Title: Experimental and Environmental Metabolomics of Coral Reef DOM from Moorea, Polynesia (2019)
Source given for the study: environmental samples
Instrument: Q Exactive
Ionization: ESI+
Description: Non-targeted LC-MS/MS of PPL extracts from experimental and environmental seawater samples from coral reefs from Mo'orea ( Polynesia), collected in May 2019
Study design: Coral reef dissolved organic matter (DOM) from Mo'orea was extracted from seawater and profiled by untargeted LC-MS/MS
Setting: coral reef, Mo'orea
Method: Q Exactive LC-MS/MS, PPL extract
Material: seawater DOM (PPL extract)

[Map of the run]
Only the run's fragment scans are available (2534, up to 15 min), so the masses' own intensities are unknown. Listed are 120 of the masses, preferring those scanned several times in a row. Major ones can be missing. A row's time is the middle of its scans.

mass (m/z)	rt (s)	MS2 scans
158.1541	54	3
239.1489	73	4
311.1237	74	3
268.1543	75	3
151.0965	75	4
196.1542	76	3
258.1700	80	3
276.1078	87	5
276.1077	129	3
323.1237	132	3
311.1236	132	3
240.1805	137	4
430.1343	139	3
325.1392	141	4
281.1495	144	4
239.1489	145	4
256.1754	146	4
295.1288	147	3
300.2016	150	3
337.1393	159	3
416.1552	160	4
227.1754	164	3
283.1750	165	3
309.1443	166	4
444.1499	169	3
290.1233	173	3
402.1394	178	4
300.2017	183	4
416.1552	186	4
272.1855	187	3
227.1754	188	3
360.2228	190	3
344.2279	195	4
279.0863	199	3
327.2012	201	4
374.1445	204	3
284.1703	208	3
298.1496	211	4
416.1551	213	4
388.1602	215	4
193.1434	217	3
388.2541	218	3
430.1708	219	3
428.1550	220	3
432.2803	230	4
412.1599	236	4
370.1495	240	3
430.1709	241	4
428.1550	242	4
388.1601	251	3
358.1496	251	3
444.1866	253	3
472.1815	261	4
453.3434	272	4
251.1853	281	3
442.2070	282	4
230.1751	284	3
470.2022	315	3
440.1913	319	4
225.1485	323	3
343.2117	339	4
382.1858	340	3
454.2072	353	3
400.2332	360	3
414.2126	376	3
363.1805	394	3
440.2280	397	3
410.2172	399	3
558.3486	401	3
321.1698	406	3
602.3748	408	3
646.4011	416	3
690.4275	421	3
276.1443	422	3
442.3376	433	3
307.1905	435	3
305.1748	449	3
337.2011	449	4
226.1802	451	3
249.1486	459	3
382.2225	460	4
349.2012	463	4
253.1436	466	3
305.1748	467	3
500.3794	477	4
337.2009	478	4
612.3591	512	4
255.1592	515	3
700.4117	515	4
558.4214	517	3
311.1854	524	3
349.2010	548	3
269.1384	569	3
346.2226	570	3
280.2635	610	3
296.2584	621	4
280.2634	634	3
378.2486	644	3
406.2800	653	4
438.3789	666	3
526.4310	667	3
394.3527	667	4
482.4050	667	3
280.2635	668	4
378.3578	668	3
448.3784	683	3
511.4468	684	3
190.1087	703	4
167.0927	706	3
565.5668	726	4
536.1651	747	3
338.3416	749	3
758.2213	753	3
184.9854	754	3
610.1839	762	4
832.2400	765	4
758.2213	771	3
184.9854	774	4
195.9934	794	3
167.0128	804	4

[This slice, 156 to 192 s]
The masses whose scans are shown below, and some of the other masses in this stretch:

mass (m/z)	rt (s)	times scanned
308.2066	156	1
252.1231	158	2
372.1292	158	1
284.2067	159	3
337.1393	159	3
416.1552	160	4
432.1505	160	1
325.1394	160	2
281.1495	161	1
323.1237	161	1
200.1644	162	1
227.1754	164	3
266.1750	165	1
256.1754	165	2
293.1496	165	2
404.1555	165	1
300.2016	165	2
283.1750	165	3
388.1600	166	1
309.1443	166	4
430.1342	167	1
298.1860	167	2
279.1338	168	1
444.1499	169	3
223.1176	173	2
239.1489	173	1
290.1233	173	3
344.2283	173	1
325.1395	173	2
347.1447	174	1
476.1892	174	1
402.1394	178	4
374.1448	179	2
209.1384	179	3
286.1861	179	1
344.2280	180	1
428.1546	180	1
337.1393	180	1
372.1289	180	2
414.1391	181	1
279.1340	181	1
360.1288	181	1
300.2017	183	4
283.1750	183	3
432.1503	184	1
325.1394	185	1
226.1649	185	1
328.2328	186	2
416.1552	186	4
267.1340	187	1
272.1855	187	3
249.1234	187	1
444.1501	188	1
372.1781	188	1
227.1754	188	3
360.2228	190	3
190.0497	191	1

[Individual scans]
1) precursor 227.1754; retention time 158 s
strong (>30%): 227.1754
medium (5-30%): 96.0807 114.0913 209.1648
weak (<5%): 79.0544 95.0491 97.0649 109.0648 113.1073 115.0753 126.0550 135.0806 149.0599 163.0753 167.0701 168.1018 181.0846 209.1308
Ion formula C12H23N2O2+; adduct and structure open.
Annotated peaks:
  79.0544: C6H7+
  96.0807: C6H10N+
  97.0649: C6H9O+
  113.1073: C6H13N2+
  114.0913: C6H12NO+
  126.0550: C6H8NO2+
  168.1018: C9H14NO2+ (C3H9N lost)
  209.1648: C12H21N2O+ (H2O lost)
  227.1754: precursor

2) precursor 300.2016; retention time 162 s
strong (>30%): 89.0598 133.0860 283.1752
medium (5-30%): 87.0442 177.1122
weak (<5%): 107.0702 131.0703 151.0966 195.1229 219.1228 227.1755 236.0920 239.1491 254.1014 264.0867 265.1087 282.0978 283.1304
Hexaethylene glycol, OCCOCCOCCOCCOCCOCCO; C12H26O7, [M+NH4]+. No standard was run. Likely class: Organooxygen compounds.
Annotated peaks:
  87.0442: C4H7O2+
  89.0598: C4H9O2+
  133.0860: C6H13O3+
  283.1752: C12H27O7+ (NH3 lost)
Possible structures for C12H26O7 [M+NH4]+ (probability):
  Hexaethylene glycol, OCCOCCOCCOCCOCCOCCO 0.95
  other 0.05

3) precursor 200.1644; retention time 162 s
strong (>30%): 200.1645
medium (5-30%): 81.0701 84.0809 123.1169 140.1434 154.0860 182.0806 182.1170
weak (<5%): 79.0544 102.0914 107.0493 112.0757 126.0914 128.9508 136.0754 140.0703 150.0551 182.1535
Best ion formula, uncertain: C11H22NO2+.
Annotated peaks:
  79.0544: C6H7+
  81.0701: C6H9+
  84.0809: C5H10N+
  102.0914: C5H12NO+ (C6H10O lost)
  107.0493: C7H7O+
  112.0757: C6H10NO+ (C5H12O lost)
  123.1169: C9H15+ (C2H7NO2 lost)
  126.0914: C7H12NO+ (C4H10O lost)
  140.1434: C9H18N+ (C2H4O2 lost)
  182.1535: C11H20NO+ (H2O lost)
  200.1645: precursor

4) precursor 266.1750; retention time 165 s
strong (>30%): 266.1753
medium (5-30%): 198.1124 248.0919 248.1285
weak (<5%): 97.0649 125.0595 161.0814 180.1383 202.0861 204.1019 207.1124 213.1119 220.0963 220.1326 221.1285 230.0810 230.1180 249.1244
Best ion formula, uncertain: C15H24NO3+.

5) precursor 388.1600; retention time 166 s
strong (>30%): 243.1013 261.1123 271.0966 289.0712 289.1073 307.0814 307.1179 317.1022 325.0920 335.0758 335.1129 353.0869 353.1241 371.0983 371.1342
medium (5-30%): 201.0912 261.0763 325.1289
C17H26NO9+; most likely C17H22O9 as [M+NH4]+. No structure assigned.
Annotated peaks:
  201.0912: C13H13O2+
  243.1013: C15H15O3+
  261.0763: C14H13O5+
  261.1123: C15H17O4+
  271.0966: C16H15O4+
  289.0712: C15H13O6+
  289.1073: C16H17O5+
  307.0814: C15H15O7+
  307.1179: C16H19O6+
  317.1022: C17H17O6+
  325.0920: C15H17O8+
  325.1289: C16H21O7+ (CH5NO2 lost)
  335.1129: C17H19O7+ (2 H2O + NH3 lost)
  353.1241: C17H21O8+ (H2O + NH3 lost)
  371.1342: C17H23O9+ (NH3 lost)

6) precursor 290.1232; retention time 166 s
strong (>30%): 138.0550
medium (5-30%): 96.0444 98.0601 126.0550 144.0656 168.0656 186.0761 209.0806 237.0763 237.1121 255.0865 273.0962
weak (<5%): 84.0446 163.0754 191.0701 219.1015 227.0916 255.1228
Ion formula C12H20NO7+; adduct and structure open. Likely class: Organooxygen compounds.
Annotated peaks:
  84.0446: C4H6NO+
  96.0444: C5H6NO+
  98.0601: C5H8NO+
  126.0550: C6H8NO2+
  138.0550: C7H8NO2+
  144.0656: C6H10NO3+
  168.0656: C8H10NO3+
  186.0761: C8H12NO4+
  191.0701: C11H11O3+
  209.0806: C11H13O4+
  227.0916: C11H15O5+ (CH5NO2 lost)
  237.0763: C12H13O5+ (2 H2O + NH3 lost)
  255.0865: C12H15O6+ (H2O + NH3 lost)
  273.0962: C12H17O7+ (NH3 lost)

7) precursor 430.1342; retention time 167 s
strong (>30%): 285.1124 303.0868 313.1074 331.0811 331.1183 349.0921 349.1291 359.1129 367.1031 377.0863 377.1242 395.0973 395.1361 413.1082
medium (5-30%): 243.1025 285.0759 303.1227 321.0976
C18H24NO11+; most likely C18H20O11 as [M+NH4]+. No structure assigned.
Annotated peaks:
  243.1025: C15H15O3+
  285.0759: C16H13O5+
  285.1124: C17H17O4+
  303.0868: C16H15O6+
  303.1227: C17H19O5+
  321.0976: C16H17O7+
  331.0811: C17H15O7+
  349.0921: C17H17O8+
  367.1031: C17H19O9+ (CH5NO2 lost)
  377.0863: C18H17O9+ (2 H2O + NH3 lost)
  395.0973: C18H19O10+ (H2O + NH3 lost)
  413.1082: C18H21O11+ (NH3 lost)

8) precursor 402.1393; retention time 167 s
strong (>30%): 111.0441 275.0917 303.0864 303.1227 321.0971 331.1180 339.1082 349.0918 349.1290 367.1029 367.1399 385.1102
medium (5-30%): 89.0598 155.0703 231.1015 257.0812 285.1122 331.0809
C17H24NO10+; most likely C17H20O10 as [M+NH4]+. No structure assigned.
Annotated peaks:
  89.0598: C4H9O2+
  111.0441: C6H7O2+
  155.0703: C8H11O3+
  231.1015: C14H15O3+
  257.0812: C15H13O4+
  275.0917: C15H15O5+
  303.0864: C16H15O6+
  321.0971: C16H17O7+
  331.0809: C17H15O7+
  339.1082: C16H19O8+ (CH5NO2 lost)
  349.0918: C17H17O8+ (2 H2O + NH3 lost)
  367.1029: C17H19O9+ (H2O + NH3 lost)

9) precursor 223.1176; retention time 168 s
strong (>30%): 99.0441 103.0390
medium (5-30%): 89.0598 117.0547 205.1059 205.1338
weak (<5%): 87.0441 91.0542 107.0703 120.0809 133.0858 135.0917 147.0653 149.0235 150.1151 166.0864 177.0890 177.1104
C9H19O6+; most likely C9H18O6 as [M+H]+. No structure assigned. Likely class: Carboxylic acids and derivatives.
Annotated peaks:
  89.0598: C4H9O2+
  99.0441: C5H7O2+
  103.0390: C4H7O3+
  117.0547: C5H9O3+
Possible structures for C9H18O6 [M+H]+ (probability):
  O=C(CCOCCOCCO)OCCO (in silico) 0.16
  O=C(CCOCCO)OCCOCCO (in silico) 0.03
  other 0.81

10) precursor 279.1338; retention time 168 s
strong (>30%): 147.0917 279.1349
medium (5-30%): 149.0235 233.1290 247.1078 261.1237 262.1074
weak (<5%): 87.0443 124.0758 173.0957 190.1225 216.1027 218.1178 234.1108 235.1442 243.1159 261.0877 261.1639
Ion formula C14H19N2O4+; adduct and structure open.
Annotated peaks:
  87.0443: C4H7O2+
  124.0758: C7H10NO+
  147.0917: C9H11N2+
  149.0235: C8H5O3+
  173.0957: C12H13O+
  190.1225: C12H16NO+ (C2H3NO3 lost)
  216.1027: C13H14NO2+ (CH5NO2 lost)
  218.1178: C13H16NO2+ (CH3NO2 lost)
  233.1290: C13H17N2O2+ (CH2O2 lost)
  235.1442: C13H19N2O2+ (CO2 lost)
  247.1078: C13H15N2O3+ (CH4O lost)
  261.1237: C14H17N2O3+ (H2O lost)
  262.1074: C14H16NO4+ (NH3 lost)
  279.1349: precursor

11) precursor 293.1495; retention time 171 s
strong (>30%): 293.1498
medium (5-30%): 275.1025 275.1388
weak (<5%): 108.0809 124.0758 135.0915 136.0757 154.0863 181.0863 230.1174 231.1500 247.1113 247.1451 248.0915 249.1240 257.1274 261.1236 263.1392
Ion formula C15H21N2O4+; adduct and structure open.
Annotated peaks:
  108.0809: C7H10N+
  124.0758: C7H10NO+
  135.0915: C8H11N2+
  136.0757: C8H10NO+
  154.0863: C8H12NO2+
  181.0863: C10H13O3+
  230.1174: C14H16NO2+ (CH5NO2 lost)
  231.1500: C14H19N2O+ (CH2O3 lost)
  247.1451: C14H19N2O2+ (CH2O2 lost)
  248.0915: C13H14NO4+ (C2H7N lost)
  249.1240: C13H17N2O3+ (C2H4O lost)
  261.1236: C14H17N2O3+ (CH4O lost)
  263.1392: C14H19N2O3+ (CH2O lost)
  275.1388: C15H19N2O3+ (H2O lost)
  293.1498: precursor

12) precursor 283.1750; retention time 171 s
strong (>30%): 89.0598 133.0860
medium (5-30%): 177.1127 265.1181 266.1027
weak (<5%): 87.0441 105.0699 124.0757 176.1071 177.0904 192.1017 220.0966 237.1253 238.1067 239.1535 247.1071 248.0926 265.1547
Elutes with scan 2, and together they fit one molecule, C12H26O7, as [M+NH4]+ there and [M+H]+ here. [M+H]+ of C12H26O7, probably Hexaethylene glycol, OCCOCCOCCOCCOCCOCCO. Likely class: Organooxygen compounds.
Annotated peaks:
  89.0598: C4H9O2+
  133.0860: C6H13O3+
  177.1127: C8H17O4+
Possible structures for C12H26O7 [M+H]+ (probability):
  Hexaethylene glycol, OCCOCCOCCOCCOCCOCCO 0.82
  other 0.18

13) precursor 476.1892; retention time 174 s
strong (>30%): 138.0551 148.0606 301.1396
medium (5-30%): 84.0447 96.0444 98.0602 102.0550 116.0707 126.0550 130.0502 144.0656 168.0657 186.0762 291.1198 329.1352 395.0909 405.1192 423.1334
Tentative: (anNAM)-Ae (C19H29N3O11, [M+H]+), CC(=O)NC1C2OCC(O2)C(O)C1OC(C)C(=O)NC(C)C(=O)NC(CCC(=O)O)C(=O)O, or a close isomer. Belongs to Organic acids and derivatives > Carboxylic acids and derivatives.
Annotated peaks:
  98.0602: C5H8NO+
  102.0550: C4H8NO2+
  116.0707: C5H10NO2+
  126.0550: C6H8NO2+
  130.0502: C5H8NO3+
  138.0551: C7H8NO2+
  144.0656: C6H10NO3+
  148.0606: C5H10NO4+
  168.0657: C8H10NO3+
  186.0762: C8H12NO4+
  301.1396: C13H21N2O6+
  329.1352: C14H21N2O7+

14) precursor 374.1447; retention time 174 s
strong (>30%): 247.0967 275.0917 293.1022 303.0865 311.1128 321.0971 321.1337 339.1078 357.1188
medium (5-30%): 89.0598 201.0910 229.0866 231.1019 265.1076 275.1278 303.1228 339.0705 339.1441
C16H24NO9+; most likely C16H20O9 as [M+NH4]+. No structure assigned.
Annotated peaks:
  89.0598: C4H9O2+
  201.0910: C13H13O2+
  229.0866: C14H13O3+
  231.1019: C14H15O3+
  247.0967: C14H15O4+
  265.1076: C14H17O5+
  275.0917: C15H15O5+
  293.1022: C15H17O6+
  303.0865: C16H15O6+
  311.1128: C15H19O7+ (CH5NO2 lost)
  321.0971: C16H17O7+ (2 H2O + NH3 lost)
  339.1078: C16H19O8+ (H2O + NH3 lost)
  357.1188: C16H21O9+ (NH3 lost)

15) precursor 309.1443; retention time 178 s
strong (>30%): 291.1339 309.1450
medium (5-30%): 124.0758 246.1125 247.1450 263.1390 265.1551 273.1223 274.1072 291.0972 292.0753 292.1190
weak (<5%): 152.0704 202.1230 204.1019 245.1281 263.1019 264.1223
Ion formula C15H21N2O5+; adduct and structure open.
Annotated peaks:
  124.0758: C7H10NO+
  152.0704: C8H10NO2+
  202.1230: C13H16NO+
  204.1019: C12H14NO2+
  245.1281: C14H17N2O2+ (CH2O2 + H2O lost)
  246.1125: C14H16NO3+ (CH5NO2 lost)
  247.1450: C14H19N2O2+ (CH2O3 lost)
  263.1019: C13H15N2O4+ (C2H6O lost)
  263.1390: C14H19N2O3+ (CH2O2 lost)
  264.1223: C14H18NO4+ (CH3NO lost)
  265.1551: C14H21N2O3+ (CO2 lost)
  274.1072: C15H16NO4+ (H2O + NH3 lost)
  291.1339: C15H19N2O4+ (H2O lost)
  292.1190: C15H18NO5+ (NH3 lost)
  309.1450: precursor

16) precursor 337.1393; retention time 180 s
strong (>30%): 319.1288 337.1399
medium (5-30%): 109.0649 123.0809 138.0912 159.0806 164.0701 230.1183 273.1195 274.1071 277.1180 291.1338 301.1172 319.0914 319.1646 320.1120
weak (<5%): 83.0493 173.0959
Ion formula C16H21N2O6+; adduct and structure open.
Annotated peaks:
  83.0493: C5H7O+
  109.0649: C7H9O+
  123.0809: C8H11O+
  138.0912: C8H12NO+
  159.0806: C11H11O+
  164.0701: C9H10NO2+
  173.0959: C12H13O+
  230.1183: C14H16NO2+
  274.1071: C15H16NO4+ (CH5NO2 lost)
  277.1180: C14H17N2O4+ (C2H4O2 lost)
  291.1338: C15H19N2O4+ (CH2O2 lost)
  319.1288: C16H19N2O5+ (H2O lost)
  337.1399: precursor

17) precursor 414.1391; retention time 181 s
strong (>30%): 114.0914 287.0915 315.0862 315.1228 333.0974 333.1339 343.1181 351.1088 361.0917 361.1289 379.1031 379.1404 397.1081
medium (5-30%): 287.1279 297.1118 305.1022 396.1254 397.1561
Ion formula C18H24NO10+; adduct and structure open.
Annotated peaks:
  287.0915: C16H15O5+
  287.1279: C17H19O4+
  305.1022: C16H17O6+
  315.0862: C17H15O6+
  333.0974: C17H17O7+
  361.0917: C18H17O8+ (2 H2O + NH3 lost)
  379.1031: C18H19O9+ (H2O + NH3 lost)

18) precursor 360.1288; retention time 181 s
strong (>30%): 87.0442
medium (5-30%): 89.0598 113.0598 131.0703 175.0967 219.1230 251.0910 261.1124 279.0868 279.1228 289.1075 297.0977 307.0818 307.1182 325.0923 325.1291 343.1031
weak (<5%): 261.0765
C15H22NO9+; most likely C15H18O9 as [M+NH4]+. No structure assigned.
Annotated peaks:
  87.0442: C4H7O2+
  89.0598: C4H9O2+
  113.0598: C6H9O2+
  131.0703: C6H11O3+
  175.0967: C8H15O4+
  219.1230: C10H19O5+
  251.0910: C13H15O5+
  261.0765: C14H13O5+
  279.0868: C14H15O6+
  297.0977: C14H17O7+ (CH5NO2 lost)
  307.0818: C15H15O7+ (2 H2O + NH3 lost)
  325.0923: C15H17O8+ (H2O + NH3 lost)
  343.1031: C15H19O9+ (NH3 lost)

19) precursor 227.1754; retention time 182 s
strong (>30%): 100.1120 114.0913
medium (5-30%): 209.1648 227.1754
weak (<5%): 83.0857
Ion formula C12H23N2O2+; adduct and structure open.
Annotated peaks:
  100.1120: C6H14N+
  114.0913: C6H12NO+
  209.1648: C12H21N2O+ (H2O lost)
  227.1754: precursor

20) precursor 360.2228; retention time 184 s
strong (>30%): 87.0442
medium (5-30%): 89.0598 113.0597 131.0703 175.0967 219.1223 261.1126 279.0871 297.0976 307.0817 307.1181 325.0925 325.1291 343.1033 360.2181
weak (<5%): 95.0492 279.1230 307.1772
Ion formula C14H34NO9+; adduct and structure open. Another ion of the same compound would help confirm this.
Annotated peaks:
  87.0442: C4H7O2+
  89.0598: C4H9O2+
  95.0492: C6H7O+
  113.0597: C6H9O2+
  131.0703: C6H11O3+
  175.0967: C8H15O4+

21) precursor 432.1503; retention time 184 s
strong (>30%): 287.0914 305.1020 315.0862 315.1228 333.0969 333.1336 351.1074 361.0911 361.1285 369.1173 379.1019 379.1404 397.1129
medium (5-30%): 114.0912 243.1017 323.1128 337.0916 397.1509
Ion formula C18H26NO11+; adduct and structure open.
Annotated peaks:
  243.1017: C15H15O3+
  287.0914: C16H15O5+
  305.1020: C16H17O6+
  315.0862: C17H15O6+
  323.1128: C16H19O7+
  333.0969: C17H17O7+
  337.0916: C16H17O8+
  351.1074: C17H19O8+
  361.0911: C18H17O8+
  369.1173: C17H21O9+ (CH5NO2 lost)
  379.1019: C18H19O9+ (2 H2O + NH3 lost)
  397.1129: C18H21O10+ (H2O + NH3 lost)

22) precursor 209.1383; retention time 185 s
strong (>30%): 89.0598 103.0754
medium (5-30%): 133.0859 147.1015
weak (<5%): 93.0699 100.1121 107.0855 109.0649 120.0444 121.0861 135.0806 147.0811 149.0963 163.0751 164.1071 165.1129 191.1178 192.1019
[M+H]+ of C9H20O5, probably COCCOCCOCCOCCO. Likely class: Organooxygen compounds.
Annotated peaks:
  89.0598: C4H9O2+
  103.0754: C5H11O2+
  133.0859: C6H13O3+ (C3H8O2 lost)
  147.1015: C7H15O3+ (C2H6O2 lost)
Possible structures for C9H20O5 [M+H]+ (probability):
  COCCOCCOCCOCCO 0.82
  other 0.18

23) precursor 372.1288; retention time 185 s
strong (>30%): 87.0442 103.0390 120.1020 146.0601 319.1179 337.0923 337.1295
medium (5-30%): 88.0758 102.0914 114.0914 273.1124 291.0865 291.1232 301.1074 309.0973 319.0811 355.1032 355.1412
Best ion formula, uncertain: C16H22NO9+. Another ion of the same compound would help confirm this.
Annotated peaks:
  87.0442: C4H7O2+
  88.0758: C4H10NO+
  102.0914: C5H12NO+
  103.0390: C4H7O3+
  114.0914: C6H12NO+
  120.1020: C5H14NO2+
  146.0601: C9H8NO+
  291.0865: C15H15O6+
  309.0973: C15H17O7+ (CH5NO2 lost)
  319.0811: C16H15O7+ (2 H2O + NH3 lost)
  337.0923: C16H17O8+ (H2O + NH3 lost)
  355.1032: C16H19O9+ (NH3 lost)

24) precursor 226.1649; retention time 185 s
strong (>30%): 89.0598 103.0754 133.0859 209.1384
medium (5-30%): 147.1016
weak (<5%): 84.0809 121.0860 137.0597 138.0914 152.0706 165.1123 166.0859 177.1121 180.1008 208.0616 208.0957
[M+NH4]+ of C9H20O5, probably COCCOCCOCCOCCO. Likely class: Organooxygen compounds.
Annotated peaks:
  89.0598: C4H9O2+
  103.0754: C5H11O2+
  133.0859: C6H13O3+
  147.1016: C7H15O3+
  165.1123: C7H17O4+ (C2H7NO lost)
  209.1384: C9H21O5+ (NH3 lost)
Possible structures for C9H20O5 [M+NH4]+ (probability):
  COCCOCCOCCOCCO 0.81
  other 0.19

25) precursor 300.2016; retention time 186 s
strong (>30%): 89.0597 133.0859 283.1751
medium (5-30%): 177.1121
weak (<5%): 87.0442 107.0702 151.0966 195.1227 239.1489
Hexaethylene glycol, OCCOCCOCCOCCOCCOCCO; C12H26O7, [M+NH4]+. No standard was run. Likely class: Organooxygen compounds.
Annotated peaks:
  89.0597: C4H9O2+
  133.0859: C6H13O3+
  283.1751: C12H27O7+ (NH3 lost)
Possible structures for C12H26O7 [M+NH4]+ (probability):
  Hexaethylene glycol, OCCOCCOCCOCCOCCOCCO 0.95
  other 0.05

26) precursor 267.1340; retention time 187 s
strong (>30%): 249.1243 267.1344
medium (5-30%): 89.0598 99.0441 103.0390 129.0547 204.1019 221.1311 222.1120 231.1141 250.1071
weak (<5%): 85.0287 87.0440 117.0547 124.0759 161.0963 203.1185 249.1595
C13H19N2O4+; most likely C13H18N2O4 as [M+H]+. No structure assigned.
Annotated peaks:
  85.0287: C4H5O2+
  87.0440: C4H7O2+
  89.0598: C4H9O2+
  99.0441: C5H7O2+
  103.0390: C4H7O3+
  117.0547: C5H9O3+
  124.0759: C7H10NO+
  129.0547: C6H9O3+
  161.0963: C11H13O+
  203.1185: C12H15N2O+ (CH2O2 + H2O lost)
  204.1019: C12H14NO2+ (CH5NO2 lost)
  222.1120: C12H16NO3+ (CH3NO lost)
  249.1243: C13H17N2O3+ (H2O lost)
  250.1071: C13H16NO4+ (NH3 lost)
  267.1344: precursor

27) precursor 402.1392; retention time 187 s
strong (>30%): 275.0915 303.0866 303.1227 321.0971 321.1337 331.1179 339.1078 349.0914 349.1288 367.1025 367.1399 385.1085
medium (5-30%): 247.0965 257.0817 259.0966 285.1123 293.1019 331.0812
C17H24NO10+; most likely C17H20O10 as [M+NH4]+. No structure assigned.
Annotated peaks:
  247.0965: C14H15O4+
  257.0817: C15H13O4+
  259.0966: C15H15O4+
  275.0915: C15H15O5+
  293.1019: C15H17O6+
  303.0866: C16H15O6+
  321.0971: C16H17O7+
  331.0812: C17H15O7+
  339.1078: C16H19O8+ (CH5NO2 lost)
  349.0914: C17H17O8+ (2 H2O + NH3 lost)
  367.1025: C17H19O9+ (H2O + NH3 lost)

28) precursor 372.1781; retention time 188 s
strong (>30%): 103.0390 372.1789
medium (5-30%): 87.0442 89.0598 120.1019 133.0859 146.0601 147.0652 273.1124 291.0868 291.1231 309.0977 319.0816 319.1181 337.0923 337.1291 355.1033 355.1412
Best ion formula, uncertain: C19H27NNaO5+. Another ion of the same compound would help confirm this.
Annotated peaks:
  87.0442: C4H7O2+
  103.0390: C4H7O3+
  120.1019: C5H14NO2+
  146.0601: C9H8NO+
  147.0652: C6H11O4+
  273.1124: C16H17O4+
  291.1231: C16H19O5+ (C3H8NNa lost)
  372.1789: precursor

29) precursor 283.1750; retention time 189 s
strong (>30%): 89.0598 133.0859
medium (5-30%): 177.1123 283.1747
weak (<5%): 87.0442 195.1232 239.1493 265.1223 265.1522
Comes out with scan 25, and the two masses fit one molecule, C12H26O7, as [M+NH4]+ there and [M+H]+ here. Level 2: Hexaethylene glycol | C12H26O7 | [M+H]+ | C(COCCOCCOCCO)OCCOCCO. Compound class: Organic oxygen compounds / Organooxygen compounds.
Annotated peaks:
  87.0442: C4H7O2+
  89.0598: C4H9O2+
  133.0859: C6H13O3+
  177.1123: C8H17O4+
  195.1232: C8H19O5+ (C4H8O2 lost)
  239.1493: C10H23O6+ (C2H4O lost)
  283.1747: precursor

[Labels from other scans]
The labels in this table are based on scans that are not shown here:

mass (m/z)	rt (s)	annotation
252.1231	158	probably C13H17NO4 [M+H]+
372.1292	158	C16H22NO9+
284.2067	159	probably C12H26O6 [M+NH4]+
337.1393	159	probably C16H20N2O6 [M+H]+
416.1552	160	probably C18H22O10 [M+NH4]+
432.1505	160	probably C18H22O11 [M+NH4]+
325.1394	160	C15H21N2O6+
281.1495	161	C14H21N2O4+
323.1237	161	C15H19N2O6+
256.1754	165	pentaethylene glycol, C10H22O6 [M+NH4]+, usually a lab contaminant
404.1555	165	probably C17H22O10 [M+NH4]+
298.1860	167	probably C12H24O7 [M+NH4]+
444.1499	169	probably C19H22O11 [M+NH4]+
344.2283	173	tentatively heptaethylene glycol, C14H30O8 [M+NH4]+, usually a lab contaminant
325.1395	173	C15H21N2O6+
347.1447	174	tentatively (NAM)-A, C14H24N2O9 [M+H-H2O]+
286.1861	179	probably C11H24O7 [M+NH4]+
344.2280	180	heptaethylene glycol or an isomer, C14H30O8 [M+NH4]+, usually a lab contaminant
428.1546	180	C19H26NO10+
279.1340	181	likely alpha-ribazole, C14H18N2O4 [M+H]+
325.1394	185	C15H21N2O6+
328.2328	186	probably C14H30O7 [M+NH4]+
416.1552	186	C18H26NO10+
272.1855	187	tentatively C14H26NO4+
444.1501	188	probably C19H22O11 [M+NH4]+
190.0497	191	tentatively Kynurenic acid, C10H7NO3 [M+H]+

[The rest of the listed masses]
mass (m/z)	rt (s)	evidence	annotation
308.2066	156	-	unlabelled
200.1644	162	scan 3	tentatively C11H22NO2+
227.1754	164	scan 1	C12H23N2O2+
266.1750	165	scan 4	tentatively C15H24NO3+
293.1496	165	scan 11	C15H21N2O4+
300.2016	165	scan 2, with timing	probably [M+NH4]+ of the molecule that gives 283.1750 (likely Hexaethylene glycol), usually a lab contaminant
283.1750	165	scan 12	likely Hexaethylene glycol, C12H26O7 [M+H]+, usually a lab contaminant
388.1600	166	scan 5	probably C17H22O9 [M+NH4]+
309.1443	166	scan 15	C15H21N2O5+
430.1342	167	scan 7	probably C18H20O11 [M+NH4]+
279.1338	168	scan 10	C14H19N2O4+
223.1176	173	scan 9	probably C9H18O6 [M+H]+
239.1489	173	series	probably an ethoxylated polymer, one of a series 44.026 Da apart in neutral mass
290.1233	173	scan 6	C12H20NO7+
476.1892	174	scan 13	tentatively (anNAM)-Ae or an isomer, C19H29N3O11 [M+H]+
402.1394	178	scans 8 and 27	probably C17H20O10 [M+NH4]+
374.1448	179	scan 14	probably C16H20O9 [M+NH4]+
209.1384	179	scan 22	likely COCCOCCOCCOCCO, C9H20O5 [M+H]+, usually a lab contaminant
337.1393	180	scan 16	C16H21N2O6+
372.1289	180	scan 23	tentatively C16H22NO9+
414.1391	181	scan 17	C18H24NO10+
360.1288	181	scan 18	probably C15H18O9 [M+NH4]+
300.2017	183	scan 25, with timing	probably [M+NH4]+ of the molecule that gives 283.1750 (putatively Hexaethylene glycol), usually a lab contaminant
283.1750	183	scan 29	putatively Hexaethylene glycol, C12H26O7 [M+H]+, usually a lab contaminant
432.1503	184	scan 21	C18H26NO11+
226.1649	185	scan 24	likely COCCOCCOCCOCCO, C9H20O5 [M+NH4]+, usually a lab contaminant
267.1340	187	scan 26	probably C13H18N2O4 [M+H]+
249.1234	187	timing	probably [M+H-H2O]+ of the molecule that gives 267.1340 (C13H18N2O4)
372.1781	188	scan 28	tentatively C19H27NNaO5+
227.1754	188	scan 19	C12H23N2O2+
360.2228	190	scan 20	probably C14H34NO9+, in a PEG-type series, so probably a contaminant

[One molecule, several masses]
- At 165 s, 2 masses probably come from one molecule, likely Hexaethylene glycol (C12H26O7), usually a lab contaminant: 283.1750 [M+H]+ and 300.2016 [M+NH4]+.
- At 183 s, 2 masses probably come from one molecule, putatively Hexaethylene glycol (C12H26O7), usually a lab contaminant: 283.1750 [M+H]+ and 300.2017 [M+NH4]+.
- At 187 s, 2 masses probably come from one molecule, C13H18N2O4: 267.1340 [M+H]+ and 249.1234 [M+H-H2O]+.